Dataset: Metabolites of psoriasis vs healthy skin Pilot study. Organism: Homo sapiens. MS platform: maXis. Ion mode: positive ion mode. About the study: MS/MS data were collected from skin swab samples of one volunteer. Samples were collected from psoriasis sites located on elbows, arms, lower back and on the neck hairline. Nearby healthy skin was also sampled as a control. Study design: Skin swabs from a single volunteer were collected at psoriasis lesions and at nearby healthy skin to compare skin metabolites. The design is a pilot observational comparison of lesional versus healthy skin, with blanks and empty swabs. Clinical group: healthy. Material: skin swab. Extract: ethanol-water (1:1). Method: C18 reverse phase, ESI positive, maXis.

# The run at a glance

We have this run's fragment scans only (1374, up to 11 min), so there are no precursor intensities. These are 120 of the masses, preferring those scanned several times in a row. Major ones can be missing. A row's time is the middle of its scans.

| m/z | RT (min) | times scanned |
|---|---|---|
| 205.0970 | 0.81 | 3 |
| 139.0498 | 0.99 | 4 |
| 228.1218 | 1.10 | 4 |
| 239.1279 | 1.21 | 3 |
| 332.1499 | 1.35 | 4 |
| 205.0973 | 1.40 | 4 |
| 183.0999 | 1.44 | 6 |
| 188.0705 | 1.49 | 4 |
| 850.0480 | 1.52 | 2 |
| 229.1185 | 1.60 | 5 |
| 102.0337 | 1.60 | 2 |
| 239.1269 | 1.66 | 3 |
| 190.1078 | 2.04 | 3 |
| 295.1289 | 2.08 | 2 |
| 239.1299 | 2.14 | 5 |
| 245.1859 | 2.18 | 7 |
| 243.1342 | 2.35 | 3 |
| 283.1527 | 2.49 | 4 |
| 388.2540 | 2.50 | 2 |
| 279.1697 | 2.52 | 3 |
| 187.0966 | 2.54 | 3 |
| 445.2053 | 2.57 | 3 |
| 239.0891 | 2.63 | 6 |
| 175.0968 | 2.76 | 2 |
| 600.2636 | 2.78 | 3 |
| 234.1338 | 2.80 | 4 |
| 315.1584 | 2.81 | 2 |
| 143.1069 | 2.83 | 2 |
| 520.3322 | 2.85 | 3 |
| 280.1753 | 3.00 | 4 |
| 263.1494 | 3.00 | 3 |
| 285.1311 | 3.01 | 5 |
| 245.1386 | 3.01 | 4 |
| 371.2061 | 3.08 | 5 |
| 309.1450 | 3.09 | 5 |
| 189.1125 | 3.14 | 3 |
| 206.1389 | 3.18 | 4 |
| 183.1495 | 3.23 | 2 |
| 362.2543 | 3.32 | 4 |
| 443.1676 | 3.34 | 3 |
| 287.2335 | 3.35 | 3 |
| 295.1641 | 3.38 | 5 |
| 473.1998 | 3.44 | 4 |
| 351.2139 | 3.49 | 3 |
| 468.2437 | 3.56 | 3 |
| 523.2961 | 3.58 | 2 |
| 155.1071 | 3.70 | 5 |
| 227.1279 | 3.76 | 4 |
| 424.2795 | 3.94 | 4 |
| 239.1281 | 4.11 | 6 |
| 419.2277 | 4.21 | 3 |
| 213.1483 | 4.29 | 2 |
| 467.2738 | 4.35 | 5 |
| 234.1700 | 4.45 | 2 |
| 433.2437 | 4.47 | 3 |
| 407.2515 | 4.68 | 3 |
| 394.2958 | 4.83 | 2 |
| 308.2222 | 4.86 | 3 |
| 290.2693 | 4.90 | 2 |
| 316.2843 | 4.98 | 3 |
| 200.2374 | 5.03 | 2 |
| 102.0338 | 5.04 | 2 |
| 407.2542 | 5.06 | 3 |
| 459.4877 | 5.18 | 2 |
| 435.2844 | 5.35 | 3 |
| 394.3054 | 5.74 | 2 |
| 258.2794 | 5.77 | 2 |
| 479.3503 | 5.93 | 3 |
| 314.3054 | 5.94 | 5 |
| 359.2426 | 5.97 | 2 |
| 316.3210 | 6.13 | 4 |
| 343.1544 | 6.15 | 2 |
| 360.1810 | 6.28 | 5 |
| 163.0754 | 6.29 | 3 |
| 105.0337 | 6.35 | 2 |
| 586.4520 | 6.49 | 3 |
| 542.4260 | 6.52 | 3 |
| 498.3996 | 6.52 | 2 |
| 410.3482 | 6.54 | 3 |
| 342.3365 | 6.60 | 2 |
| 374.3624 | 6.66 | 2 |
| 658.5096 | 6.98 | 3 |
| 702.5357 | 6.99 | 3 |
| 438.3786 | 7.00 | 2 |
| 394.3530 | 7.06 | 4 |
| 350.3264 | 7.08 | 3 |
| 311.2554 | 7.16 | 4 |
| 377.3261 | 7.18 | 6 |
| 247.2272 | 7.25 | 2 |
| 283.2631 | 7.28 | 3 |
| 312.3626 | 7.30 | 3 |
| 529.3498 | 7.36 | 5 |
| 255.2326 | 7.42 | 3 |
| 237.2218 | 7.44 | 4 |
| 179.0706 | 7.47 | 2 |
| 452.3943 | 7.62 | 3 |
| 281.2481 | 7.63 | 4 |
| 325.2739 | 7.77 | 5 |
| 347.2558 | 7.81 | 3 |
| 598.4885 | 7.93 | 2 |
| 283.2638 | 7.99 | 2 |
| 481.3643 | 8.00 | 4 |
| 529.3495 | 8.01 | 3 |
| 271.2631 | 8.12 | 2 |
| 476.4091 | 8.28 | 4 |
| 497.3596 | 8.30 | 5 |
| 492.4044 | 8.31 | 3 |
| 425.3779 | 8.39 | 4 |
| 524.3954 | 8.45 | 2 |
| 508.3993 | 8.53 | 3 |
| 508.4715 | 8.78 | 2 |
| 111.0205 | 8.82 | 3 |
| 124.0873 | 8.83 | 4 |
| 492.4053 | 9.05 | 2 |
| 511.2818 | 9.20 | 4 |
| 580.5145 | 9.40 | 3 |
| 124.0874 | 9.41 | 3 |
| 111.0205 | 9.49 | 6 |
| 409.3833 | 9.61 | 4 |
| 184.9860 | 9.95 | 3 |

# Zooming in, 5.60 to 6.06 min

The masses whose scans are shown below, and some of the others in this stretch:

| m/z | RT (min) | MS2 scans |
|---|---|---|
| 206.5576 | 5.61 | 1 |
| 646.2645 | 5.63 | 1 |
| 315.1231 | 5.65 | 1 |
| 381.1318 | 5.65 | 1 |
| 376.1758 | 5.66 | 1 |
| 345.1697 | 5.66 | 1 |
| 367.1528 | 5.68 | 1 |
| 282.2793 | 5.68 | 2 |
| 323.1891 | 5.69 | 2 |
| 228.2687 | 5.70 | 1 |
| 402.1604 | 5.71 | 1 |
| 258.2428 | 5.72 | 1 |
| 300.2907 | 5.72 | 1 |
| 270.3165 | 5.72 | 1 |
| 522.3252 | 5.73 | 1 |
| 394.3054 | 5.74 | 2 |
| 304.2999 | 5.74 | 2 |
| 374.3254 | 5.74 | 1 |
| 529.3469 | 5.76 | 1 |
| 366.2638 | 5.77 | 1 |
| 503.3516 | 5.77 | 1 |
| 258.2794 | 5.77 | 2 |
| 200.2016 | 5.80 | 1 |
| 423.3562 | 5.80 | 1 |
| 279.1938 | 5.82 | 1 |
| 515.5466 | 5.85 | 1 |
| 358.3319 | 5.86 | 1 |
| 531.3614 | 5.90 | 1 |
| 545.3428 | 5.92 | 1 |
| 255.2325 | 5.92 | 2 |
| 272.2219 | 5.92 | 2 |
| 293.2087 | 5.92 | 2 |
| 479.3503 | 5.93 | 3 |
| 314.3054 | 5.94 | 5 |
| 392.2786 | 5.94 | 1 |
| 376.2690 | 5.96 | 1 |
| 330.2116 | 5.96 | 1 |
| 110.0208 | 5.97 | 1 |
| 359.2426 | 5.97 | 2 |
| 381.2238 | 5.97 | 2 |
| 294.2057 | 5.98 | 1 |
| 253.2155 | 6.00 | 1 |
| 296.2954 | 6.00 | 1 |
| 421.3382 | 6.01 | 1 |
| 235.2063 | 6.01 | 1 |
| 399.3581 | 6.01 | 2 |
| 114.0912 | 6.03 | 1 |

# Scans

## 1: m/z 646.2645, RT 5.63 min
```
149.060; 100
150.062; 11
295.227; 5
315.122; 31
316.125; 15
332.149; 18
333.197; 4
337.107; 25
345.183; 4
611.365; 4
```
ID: Tentative composition C36H40NO10+. Another ion of the same compound would help confirm this. Confidence 0.65.
Fragment ions:
- 149.060 = C9H9O2+
- 295.227 = C18H31O3+
- 315.122 = C18H19O5+
- 332.149 = C18H22NO5+
- 337.107 = C20H17O5+

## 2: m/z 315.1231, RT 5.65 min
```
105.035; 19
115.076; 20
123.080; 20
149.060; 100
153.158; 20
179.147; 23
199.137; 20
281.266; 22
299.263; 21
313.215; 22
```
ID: Ion C18H19O5+, likely [M+H]+ of C18H18O5; structure open. Much of the strong signal is not assigned to this ion.

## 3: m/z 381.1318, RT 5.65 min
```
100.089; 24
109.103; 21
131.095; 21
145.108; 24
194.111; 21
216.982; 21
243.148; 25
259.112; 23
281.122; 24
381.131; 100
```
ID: Tentative composition C20H22NaO6+. Another ion of the same compound would help confirm this. Much of the strong signal is not assigned to this ion.

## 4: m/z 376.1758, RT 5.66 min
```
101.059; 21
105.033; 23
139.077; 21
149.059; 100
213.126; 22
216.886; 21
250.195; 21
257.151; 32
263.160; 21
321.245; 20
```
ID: Tentative composition C20H26NO6+. Much of the strong signal is not assigned to this ion.

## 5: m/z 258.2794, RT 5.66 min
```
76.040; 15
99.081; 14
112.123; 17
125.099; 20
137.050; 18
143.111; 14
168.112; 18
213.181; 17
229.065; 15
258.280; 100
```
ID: No formula scored well. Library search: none.

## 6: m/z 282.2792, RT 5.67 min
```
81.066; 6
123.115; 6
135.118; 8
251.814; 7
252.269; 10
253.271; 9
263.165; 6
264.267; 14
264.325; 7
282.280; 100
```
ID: Composition C18H36NO+; not identified further.

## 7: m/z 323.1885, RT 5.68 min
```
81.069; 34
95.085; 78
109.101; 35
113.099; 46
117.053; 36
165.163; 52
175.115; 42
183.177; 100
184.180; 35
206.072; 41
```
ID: By mass alone: 109.101 C8H13+, 95.085 C7H11+. No formula scored well. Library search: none.

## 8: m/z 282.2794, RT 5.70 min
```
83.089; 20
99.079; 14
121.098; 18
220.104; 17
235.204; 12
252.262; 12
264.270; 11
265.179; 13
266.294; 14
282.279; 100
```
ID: Tentative composition C18H36NO+.

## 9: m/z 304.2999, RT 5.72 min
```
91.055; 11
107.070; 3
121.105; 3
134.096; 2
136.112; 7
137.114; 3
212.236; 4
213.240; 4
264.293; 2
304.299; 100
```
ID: Composition C21H38N+; not identified further.

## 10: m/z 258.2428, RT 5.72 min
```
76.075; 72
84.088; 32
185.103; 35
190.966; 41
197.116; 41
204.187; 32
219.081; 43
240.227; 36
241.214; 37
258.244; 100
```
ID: Ion C15H32NO2+, likely [M+H]+ of C15H31NO2; structure open.

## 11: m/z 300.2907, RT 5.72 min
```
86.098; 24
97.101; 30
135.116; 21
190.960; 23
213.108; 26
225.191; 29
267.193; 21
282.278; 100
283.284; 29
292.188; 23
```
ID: Composition C18H38NO2+; not identified further. Much of the strong signal is not assigned to this ion.

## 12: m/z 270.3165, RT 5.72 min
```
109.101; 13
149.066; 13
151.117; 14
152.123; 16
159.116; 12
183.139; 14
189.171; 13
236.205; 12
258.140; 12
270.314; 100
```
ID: Tentative composition C18H40N+. A better scan would help confirm this.

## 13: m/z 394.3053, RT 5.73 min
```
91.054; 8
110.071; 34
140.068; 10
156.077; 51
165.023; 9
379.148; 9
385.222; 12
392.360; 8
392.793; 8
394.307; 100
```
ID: Tentative composition C22H40N3O3+.

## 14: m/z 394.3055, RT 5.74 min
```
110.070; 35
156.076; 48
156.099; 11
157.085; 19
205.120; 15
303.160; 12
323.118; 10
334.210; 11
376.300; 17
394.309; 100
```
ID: By mass alone: 156.076 C6H10N3O2+. No formula scored well. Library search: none.

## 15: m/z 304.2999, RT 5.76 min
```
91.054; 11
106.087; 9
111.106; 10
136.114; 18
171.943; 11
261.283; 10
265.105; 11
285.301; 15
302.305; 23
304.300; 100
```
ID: Composition C21H38N+; not identified further. A better scan would help confirm this.

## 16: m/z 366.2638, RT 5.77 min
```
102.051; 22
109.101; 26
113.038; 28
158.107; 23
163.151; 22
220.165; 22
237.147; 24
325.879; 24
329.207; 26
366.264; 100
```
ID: Tentative composition C21H36NO4+.

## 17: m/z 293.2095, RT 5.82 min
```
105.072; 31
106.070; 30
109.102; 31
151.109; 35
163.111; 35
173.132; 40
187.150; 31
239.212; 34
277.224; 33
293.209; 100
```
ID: By mass alone: 173.132 C13H17+, 109.102 C8H13+. No formula scored well. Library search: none.

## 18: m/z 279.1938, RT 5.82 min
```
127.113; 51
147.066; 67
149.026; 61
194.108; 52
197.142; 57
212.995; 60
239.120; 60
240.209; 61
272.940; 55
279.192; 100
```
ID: Tentative composition C15H28NaO3+. Another ion of the same compound would help confirm this. Much of the strong signal is not assigned to this ion.

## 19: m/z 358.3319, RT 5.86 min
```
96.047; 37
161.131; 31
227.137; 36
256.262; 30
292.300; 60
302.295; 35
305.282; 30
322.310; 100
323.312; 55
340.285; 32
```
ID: Composition C21H44NO3+; not identified further. Much of the strong signal is not assigned to this ion.

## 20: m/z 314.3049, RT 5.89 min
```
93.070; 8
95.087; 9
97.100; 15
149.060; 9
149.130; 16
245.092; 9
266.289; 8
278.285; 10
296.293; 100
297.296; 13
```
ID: Tentative composition C19H40NO2+. Confidence 0.81.
Fragment ions:
- 93.070 = C7H9+
- 278.285 = C19H36N+ (loss of 2 H2O)
- 296.293 = C19H38NO+ (loss of H2O)

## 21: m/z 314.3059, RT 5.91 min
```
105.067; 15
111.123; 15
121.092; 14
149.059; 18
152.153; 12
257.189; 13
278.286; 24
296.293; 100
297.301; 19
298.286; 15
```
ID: Tentative composition C19H40NO2+.

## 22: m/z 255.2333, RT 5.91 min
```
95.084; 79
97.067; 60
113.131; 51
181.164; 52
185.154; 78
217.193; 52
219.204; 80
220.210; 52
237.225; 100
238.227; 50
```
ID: Tentative composition C16H31O2+. A better scan would help confirm this. Much of the strong signal is not assigned to this ion.

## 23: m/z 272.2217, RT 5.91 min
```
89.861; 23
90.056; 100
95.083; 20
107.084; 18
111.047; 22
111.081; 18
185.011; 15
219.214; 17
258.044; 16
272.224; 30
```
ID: Tentative composition C15H30NO3+. Much of the strong signal is not assigned to this ion.

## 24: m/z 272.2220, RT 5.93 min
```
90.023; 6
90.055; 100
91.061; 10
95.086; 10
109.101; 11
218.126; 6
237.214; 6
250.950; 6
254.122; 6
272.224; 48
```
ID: Ion C15H30NO3+, likely [M+H]+ of C15H29NO3; structure open. Confidence 0.81. Class: Carboxylic acids and derivatives.
Fragment ions:
- 90.055 = C3H8NO2+
- 95.086 = C7H11+
- 109.101 = C8H13+
- 272.224 = precursor

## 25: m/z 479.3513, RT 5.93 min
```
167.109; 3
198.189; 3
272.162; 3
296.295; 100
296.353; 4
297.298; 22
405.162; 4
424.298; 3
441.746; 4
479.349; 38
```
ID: Tentative composition C24H51N2O5S+. Confidence 0.58.
Fragment ions:
- 296.295 = C19H38NO+
- 479.349 = precursor
Ranked candidates:
- CCCCCCCCCCCCCCCC(=O)NCCC[N+](C)(C)CC(O)CS(=O)(=O)[O-] as [M+H]+ (0.38)
- CCCCCCCCCCCCCCCC(=O)NCCC[N+](C)(C)CCCOS(=O)(=O)O as [M]+ (0.04)
- not listed (0.58)

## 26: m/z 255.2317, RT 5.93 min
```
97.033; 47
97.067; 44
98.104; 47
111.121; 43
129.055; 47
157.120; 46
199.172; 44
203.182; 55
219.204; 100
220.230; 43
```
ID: Composition C16H31O2+; not identified further. A better scan would help confirm this. Much of the strong signal is not assigned to this ion.

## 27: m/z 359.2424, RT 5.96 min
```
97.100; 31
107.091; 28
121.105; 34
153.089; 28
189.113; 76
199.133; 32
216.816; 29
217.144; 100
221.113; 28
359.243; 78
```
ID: No formula scored well. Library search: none.

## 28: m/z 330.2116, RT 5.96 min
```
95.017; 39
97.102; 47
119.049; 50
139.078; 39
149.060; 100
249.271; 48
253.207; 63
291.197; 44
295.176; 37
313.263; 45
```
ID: No formula scored well. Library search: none.

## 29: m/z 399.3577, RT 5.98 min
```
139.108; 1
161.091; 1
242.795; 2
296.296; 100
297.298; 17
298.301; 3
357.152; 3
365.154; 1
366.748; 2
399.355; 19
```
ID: Tentative composition C23H47N2O3+. A better scan would help confirm this. Confidence 0.70.
Fragment ions:
- 296.296 = C19H38NO+
- 399.355 = precursor
Ranked candidates for C23H46N2O3 [M+H]+:
- pendecamaine, CCCCCCCCCCCCCCCC(=O)NCCC[N+](C)(C)CC(=O)[O-] (0.31)
- not listed (0.69)

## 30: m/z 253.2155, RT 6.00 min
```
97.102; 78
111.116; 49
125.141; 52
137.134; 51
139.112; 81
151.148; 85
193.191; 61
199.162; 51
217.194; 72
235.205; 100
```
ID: Tentative composition C16H29O2+. Much of the strong signal is not assigned to this ion.

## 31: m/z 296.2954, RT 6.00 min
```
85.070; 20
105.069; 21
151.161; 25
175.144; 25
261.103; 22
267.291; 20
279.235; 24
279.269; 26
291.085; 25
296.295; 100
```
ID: Composition C19H38NO+; not identified further. Much of the strong signal is not assigned to this ion.

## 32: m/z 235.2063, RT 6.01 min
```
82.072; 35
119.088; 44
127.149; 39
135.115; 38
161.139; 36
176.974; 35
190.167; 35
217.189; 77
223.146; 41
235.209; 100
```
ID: No formula scored well. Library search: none.

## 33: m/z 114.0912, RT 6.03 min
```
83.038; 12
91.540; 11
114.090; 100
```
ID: Composition C6H12NO+; not identified further. A better scan would help confirm this.

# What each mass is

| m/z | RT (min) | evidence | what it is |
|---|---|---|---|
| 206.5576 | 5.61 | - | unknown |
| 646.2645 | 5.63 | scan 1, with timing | probably [2M+NH4]+ of the molecule that gives 315.1231 (C18H18O5) |
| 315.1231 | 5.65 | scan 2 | probably C18H18O5 [M+H]+ (the spectrum may be mixed) |
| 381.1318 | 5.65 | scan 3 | tentatively C20H22NaO6+ (the spectrum may be mixed) |
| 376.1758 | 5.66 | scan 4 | tentatively C20H26NO6+ (the spectrum may be mixed) |
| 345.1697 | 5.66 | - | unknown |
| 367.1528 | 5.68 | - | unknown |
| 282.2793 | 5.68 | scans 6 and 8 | probably C18H36NO+ |
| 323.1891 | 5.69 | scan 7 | unknown |
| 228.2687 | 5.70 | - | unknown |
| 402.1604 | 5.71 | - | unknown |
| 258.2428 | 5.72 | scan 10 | probably C15H31NO2 [M+H]+ |
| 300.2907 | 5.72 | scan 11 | probably C18H38NO2+ (the spectrum may be mixed) |
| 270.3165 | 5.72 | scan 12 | tentatively C18H40N+ |
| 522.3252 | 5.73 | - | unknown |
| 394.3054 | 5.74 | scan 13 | tentatively C22H40N3O3+ |
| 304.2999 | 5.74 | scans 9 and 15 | probably C21H38N+ |
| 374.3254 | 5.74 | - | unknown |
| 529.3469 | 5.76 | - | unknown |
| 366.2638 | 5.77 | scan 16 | tentatively C21H36NO4+ |
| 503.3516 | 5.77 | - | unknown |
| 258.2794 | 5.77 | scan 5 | unknown |
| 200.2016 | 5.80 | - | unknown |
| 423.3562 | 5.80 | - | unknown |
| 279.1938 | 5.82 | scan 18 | tentatively C15H28NaO3+ (the spectrum may be mixed) |
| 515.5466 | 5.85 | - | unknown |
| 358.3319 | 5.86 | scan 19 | probably C21H44NO3+ (the spectrum may be mixed) |
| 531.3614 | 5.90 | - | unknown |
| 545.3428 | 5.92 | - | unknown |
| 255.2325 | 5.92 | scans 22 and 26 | tentatively C16H31O2+ (the spectrum may be mixed) |
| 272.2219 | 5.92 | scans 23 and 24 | probably C15H29NO3 [M+H]+ |
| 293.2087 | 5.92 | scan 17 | unknown |
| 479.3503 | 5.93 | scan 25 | tentatively C24H51N2O5S+ |
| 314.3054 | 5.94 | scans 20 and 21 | tentatively C19H40NO2+ |
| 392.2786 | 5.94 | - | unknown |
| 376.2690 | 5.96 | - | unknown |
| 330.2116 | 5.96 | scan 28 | unknown |
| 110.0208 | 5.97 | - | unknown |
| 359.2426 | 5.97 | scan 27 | unknown |
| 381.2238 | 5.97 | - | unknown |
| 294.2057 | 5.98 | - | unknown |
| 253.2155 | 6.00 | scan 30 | tentatively C16H29O2+ (the spectrum may be mixed) |
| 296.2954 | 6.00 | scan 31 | probably C19H38NO+ (the spectrum may be mixed) |
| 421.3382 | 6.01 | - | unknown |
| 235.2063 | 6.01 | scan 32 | unknown |
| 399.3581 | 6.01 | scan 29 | tentatively C23H47N2O3+ |
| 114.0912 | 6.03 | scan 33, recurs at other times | probably C6H12NO+ (perhaps background, or a peak's tail) |

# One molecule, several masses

- At 5.65 min, 2 masses probably come from one molecule, C18H18O5: 315.1231 [M+H]+ and 646.2645 [2M+NH4]+.